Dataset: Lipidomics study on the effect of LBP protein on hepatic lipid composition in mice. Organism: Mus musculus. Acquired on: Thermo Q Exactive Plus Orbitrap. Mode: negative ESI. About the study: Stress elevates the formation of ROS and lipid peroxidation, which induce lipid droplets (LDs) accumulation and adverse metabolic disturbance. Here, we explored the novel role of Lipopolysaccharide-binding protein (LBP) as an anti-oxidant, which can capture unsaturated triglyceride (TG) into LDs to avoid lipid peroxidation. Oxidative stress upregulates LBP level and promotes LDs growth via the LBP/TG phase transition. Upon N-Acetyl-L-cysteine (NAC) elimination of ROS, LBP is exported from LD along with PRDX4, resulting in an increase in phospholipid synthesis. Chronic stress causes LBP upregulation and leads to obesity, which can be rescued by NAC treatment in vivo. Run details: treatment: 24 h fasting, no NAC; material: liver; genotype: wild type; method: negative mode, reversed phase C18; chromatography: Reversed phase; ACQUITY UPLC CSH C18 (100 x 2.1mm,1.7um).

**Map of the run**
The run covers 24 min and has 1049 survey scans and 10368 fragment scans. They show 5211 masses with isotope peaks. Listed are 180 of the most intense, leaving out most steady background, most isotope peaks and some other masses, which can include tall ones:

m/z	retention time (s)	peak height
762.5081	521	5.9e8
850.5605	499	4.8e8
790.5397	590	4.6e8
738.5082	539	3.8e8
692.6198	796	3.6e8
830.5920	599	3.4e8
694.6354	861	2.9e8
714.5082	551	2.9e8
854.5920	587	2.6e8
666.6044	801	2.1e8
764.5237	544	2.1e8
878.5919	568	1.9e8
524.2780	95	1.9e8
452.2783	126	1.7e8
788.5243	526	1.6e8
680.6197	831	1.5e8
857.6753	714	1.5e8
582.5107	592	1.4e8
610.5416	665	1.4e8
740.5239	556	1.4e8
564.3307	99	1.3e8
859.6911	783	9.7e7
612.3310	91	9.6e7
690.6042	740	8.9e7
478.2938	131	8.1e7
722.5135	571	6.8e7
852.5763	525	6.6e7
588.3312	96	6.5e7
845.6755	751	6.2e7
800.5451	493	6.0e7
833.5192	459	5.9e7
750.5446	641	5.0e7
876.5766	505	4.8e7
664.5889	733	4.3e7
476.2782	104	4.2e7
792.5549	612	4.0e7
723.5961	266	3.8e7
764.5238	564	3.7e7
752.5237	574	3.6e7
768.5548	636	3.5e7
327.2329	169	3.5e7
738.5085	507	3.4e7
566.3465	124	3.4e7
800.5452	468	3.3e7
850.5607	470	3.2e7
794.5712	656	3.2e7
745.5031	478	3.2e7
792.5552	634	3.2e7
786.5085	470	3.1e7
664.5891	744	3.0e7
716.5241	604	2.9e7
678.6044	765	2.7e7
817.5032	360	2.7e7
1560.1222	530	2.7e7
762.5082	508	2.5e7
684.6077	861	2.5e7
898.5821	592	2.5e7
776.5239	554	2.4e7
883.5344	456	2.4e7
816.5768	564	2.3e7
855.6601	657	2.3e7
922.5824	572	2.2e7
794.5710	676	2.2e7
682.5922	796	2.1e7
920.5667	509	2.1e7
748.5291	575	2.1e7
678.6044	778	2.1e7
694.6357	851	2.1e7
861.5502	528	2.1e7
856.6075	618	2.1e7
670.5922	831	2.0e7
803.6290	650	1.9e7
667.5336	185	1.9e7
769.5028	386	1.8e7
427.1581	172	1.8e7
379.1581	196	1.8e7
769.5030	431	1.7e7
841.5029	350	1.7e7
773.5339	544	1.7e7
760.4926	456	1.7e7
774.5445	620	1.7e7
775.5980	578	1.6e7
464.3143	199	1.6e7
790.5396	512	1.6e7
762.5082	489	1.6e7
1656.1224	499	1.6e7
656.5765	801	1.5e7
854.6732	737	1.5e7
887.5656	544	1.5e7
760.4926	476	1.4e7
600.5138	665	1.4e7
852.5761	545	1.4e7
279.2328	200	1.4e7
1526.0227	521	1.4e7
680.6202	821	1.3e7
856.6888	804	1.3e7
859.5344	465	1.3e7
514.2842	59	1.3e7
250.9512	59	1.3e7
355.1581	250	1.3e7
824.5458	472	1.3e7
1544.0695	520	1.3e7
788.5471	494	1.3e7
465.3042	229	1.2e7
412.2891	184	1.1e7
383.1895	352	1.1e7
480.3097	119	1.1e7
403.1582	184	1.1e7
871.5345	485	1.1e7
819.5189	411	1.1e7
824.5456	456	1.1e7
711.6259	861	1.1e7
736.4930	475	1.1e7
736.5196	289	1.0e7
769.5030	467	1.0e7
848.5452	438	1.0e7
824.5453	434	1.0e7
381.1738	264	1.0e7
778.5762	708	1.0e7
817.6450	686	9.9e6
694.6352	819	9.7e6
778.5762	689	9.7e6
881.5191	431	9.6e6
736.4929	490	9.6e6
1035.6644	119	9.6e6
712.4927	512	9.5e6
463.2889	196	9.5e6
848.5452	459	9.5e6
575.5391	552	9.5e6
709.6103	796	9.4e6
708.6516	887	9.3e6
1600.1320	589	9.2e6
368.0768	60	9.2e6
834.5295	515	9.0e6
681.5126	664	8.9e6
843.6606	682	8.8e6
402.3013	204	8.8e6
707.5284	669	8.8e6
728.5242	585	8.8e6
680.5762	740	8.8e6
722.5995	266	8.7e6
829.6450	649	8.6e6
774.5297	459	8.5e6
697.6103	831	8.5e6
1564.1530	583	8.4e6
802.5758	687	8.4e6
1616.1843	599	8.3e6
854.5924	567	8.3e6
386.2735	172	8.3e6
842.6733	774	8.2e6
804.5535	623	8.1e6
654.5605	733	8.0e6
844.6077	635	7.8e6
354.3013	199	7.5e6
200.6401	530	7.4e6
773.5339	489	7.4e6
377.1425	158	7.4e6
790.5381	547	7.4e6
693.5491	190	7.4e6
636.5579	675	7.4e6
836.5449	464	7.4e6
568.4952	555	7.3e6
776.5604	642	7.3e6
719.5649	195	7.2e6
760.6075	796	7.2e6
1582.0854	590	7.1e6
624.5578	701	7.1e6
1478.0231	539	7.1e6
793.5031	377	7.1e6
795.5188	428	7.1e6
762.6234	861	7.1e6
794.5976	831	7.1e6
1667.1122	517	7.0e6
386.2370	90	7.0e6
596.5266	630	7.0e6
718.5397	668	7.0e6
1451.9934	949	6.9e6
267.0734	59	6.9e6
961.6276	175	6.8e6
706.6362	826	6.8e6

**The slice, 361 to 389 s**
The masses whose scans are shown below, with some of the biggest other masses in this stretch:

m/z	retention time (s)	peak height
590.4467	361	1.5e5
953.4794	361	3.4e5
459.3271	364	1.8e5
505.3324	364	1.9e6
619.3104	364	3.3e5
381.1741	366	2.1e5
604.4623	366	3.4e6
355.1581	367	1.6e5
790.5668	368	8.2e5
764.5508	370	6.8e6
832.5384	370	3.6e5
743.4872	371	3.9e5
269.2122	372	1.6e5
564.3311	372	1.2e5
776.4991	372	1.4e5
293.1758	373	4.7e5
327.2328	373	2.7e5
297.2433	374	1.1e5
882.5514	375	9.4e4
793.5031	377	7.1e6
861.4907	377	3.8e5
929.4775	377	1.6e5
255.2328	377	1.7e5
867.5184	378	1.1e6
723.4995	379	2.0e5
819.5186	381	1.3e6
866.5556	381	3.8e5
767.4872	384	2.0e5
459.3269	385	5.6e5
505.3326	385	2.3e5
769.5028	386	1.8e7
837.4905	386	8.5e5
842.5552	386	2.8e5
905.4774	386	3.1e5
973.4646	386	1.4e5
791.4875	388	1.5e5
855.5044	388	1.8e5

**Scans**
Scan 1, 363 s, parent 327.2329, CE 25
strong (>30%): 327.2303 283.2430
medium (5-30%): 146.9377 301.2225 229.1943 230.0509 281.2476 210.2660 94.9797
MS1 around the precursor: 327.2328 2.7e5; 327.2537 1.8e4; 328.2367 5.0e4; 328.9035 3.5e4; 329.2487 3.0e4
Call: Precursor loses CO2 to 283.2430. Candidate ion formulas, none certain: C22H31O2-, score 0.20.

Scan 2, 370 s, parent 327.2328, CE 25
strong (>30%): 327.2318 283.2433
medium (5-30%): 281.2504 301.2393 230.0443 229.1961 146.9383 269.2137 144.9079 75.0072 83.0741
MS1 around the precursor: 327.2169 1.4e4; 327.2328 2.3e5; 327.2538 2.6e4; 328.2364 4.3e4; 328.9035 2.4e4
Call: Composition C22H31O2-; not identified further. Possibly formed in the source.
Peak assignments: m/z 229.1961 C17H25- loss of C5H6O2; m/z 283.2433 C21H31- loss of CO2; m/z 327.2318 precursor

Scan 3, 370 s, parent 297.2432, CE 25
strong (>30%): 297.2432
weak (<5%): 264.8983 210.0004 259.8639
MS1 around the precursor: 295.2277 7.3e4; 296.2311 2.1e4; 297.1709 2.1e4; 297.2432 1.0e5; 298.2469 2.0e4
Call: Composition C18H33O3-; not identified further. A better scan would help confirm this.

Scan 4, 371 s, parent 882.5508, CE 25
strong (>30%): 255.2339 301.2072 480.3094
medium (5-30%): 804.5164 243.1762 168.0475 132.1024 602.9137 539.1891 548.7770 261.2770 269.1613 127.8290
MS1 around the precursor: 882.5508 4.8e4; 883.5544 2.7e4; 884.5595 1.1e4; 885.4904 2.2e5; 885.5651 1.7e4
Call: Best ion formula, uncertain: C47H81NO12P-.

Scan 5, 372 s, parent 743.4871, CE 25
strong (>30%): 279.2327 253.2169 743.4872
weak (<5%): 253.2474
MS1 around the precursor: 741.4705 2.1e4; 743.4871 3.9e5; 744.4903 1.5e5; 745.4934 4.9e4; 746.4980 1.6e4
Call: Level 3: PG 16:1_18:2 | C40H73O10P | [M-H]-. Double-bond positions are not determined.
Peak assignments: m/z 253.2169 C16H29O2-; m/z 279.2327 C18H31O2-; m/z 743.4872 precursor

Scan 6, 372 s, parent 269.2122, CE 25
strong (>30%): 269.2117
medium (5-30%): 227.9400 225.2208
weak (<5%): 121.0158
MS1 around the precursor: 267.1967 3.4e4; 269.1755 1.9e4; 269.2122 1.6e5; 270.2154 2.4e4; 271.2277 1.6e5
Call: Composition C16H29O3-; not identified further. A better scan would help confirm this.

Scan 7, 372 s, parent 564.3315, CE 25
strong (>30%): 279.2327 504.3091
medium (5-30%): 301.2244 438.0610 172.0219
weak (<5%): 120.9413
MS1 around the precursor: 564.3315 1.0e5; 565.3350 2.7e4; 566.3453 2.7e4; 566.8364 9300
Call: Lipid: LPC 18:2 (C26H50NO7P, [M+HCOO]-).
Peak assignments: m/z 279.2327 C18H31O2-; m/z 504.3091 C25H47NO7P- loss of C2H4O2

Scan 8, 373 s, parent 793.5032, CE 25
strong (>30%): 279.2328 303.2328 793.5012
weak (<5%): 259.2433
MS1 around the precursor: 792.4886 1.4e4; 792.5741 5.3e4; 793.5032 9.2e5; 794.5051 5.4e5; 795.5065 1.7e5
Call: Lipid: PG 18:2_20:4 (C44H75O10P, [M-H]-). Double-bond positions are not determined.
Peak assignments: m/z 259.2433 C19H31-; m/z 279.2328 C18H31O2-; m/z 303.2328 C20H31O2-; m/z 793.5012 precursor

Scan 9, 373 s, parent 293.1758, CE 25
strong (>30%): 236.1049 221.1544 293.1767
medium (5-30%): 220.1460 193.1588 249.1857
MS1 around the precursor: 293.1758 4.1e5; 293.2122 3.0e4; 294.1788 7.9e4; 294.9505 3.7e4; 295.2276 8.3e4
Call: C17H25O4-; most likely C17H26O4 as [M-H]-. No structure assigned.
Chance of each structure for C17H26O4 [M-H]-: CC(C)(C)C1=CC(O)(CCC(=O)O)C=C(C(C)(C)C)C1=O 0.36; CCOC(=O)C1=CC(O)(C(C)(C)C)C(=O)C(C(C)(C)C)=C1 0.04; (3,5-ditert-butyl-4-hydroxyphenyl) 3-hydroxypropanoate, CC(C)(C)c1cc(OC(=O)CCO)cc(C(C)(C)C)c1O 0.04; none of these 0.56
Peak assignments: m/z 193.1588 C13H21O-; m/z 220.1460 C14H20O2-•; m/z 221.1544 C14H21O2- loss of C3H4O2; m/z 236.1049 C13H16O4-•; m/z 249.1857 C16H25O2- loss of CO2; m/z 293.1767 precursor

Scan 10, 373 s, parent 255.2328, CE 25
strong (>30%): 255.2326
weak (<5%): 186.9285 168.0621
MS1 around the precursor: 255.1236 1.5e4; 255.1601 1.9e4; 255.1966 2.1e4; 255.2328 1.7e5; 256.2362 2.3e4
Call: Likely inorganic or metal-containing ion. A better scan would help confirm this.

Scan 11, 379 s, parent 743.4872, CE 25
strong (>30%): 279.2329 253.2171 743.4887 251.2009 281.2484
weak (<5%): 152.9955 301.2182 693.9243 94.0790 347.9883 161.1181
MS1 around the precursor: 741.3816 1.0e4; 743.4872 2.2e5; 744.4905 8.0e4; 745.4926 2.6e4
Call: [M-H]- of PG 34:3, C40H73O10P (rule-based lipid annotation). Only the total of carbons and double bonds is known.
Peak assignments: m/z 152.9955 C3H6O5P-; m/z 251.2009 C16H27O2-; m/z 253.2171 C16H29O2-; m/z 279.2329 C18H31O2-; m/z 281.2484 C18H33O2-; m/z 743.4887 precursor

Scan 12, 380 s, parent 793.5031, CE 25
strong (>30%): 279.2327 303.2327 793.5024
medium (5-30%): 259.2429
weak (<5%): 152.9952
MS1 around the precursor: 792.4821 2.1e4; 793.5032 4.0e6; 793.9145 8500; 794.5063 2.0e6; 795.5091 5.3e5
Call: Fragments are those of a phosphatidylglycerol (or its isomer BMP). Mass fits PG 18:2_20:4, C44H75O10P, as [M-H]-.
Peak assignments: m/z 259.2429 C19H31-; m/z 279.2327 C18H31O2-; m/z 303.2327 C20H31O2-; m/z 793.5024 precursor

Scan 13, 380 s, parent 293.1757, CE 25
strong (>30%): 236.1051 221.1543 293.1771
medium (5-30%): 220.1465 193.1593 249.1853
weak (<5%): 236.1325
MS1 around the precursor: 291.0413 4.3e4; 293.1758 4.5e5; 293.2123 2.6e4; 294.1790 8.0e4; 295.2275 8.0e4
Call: Composition C17H25O4-; not identified further.
Peak assignments: m/z 193.1593 C13H21O-; m/z 220.1465 C14H20O2-•; m/z 221.1543 C14H21O2- loss of C3H4O2; m/z 236.1051 C13H16O4-•; m/z 249.1853 C16H25O2- loss of CO2; m/z 293.1771 precursor

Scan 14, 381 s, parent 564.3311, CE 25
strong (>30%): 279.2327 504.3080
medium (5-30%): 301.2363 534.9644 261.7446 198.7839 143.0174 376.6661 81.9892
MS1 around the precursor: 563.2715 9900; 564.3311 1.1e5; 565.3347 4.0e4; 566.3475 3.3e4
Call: lysophosphatidylcholine; LPC 18:2; C26H50NO7P; [M+HCOO]-.
Peak assignments: m/z 279.2327 C18H31O2-; m/z 504.3080 C25H47NO7P- loss of C2H4O2

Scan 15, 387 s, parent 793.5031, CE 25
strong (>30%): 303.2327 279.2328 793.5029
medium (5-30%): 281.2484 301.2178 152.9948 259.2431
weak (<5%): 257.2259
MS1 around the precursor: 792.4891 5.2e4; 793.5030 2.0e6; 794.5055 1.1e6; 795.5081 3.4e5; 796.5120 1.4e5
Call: Lipid: PG 18:2_20:4 (C44H75O10P, [M-H]-).
Peak assignments: m/z 152.9948 C3H6O5P-; m/z 259.2431 C19H31-; m/z 279.2328 C18H31O2-; m/z 281.2484 C18H33O2-; m/z 301.2178 C20H29O2-; m/z 303.2327 C20H31O2-; m/z 793.5029 precursor

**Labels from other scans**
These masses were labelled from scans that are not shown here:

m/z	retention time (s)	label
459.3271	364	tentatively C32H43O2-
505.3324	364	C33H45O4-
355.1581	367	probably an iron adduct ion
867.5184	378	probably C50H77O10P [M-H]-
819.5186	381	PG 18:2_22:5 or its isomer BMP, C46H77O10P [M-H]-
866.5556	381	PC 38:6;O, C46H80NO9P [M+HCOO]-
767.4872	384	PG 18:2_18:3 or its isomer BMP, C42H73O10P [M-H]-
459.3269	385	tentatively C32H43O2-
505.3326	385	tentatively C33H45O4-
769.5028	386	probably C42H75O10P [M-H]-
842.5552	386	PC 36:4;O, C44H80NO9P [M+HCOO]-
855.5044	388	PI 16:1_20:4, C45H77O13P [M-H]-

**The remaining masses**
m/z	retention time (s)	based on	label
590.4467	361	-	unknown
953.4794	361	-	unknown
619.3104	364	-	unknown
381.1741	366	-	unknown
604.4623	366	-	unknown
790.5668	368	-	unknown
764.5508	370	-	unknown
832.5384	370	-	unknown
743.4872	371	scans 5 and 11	PG 16:1_18:2 or its isomer BMP, C40H73O10P [M-H]-
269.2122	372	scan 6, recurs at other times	probably C16H29O3- (perhaps background, or a peak's tail)
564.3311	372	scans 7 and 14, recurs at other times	LPC 18:2, C26H50NO7P [M+HCOO]- (perhaps background, or a peak's tail)
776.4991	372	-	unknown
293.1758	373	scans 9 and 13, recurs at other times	probably C17H26O4 [M-H]- (perhaps background, or a peak's tail)
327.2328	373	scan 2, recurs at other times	C22H31O2- (perhaps background, or a peak's tail)
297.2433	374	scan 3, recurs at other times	probably C18H33O3- (perhaps background, or a peak's tail)
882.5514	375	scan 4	tentatively C47H81NO12P-
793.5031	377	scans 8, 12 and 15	PG 18:2_20:4 or its isomer BMP, C44H75O10P [M-H]-
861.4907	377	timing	probably [M-H+HCOONa]- of the molecule that gives 793.5031 (PG 18:2_20:4 or its isomer BMP)
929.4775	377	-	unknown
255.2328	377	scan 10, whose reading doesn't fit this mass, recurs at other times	unknown (perhaps background, or a peak's tail)
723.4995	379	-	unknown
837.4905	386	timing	probably [M-H+HCOONa]- of the molecule that gives 769.5028 (C42H75O10P)
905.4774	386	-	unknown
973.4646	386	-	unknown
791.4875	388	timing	probably [M+Na-2H]- of the molecule that gives 769.5028 (C42H75O10P)

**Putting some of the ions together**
- At 377 s, 2 masses probably come from one molecule, PG 18:2_20:4 or its isomer BMP (C44H75O10P): 793.5031 [M-H]- and 861.4907 [M-H+HCOONa]-.
- At 386 s, 3 masses probably come from one molecule, C42H75O10P: 769.5028 [M-H]-, 791.4875 [M+Na-2H]- and 837.4905 [M-H+HCOONa]-.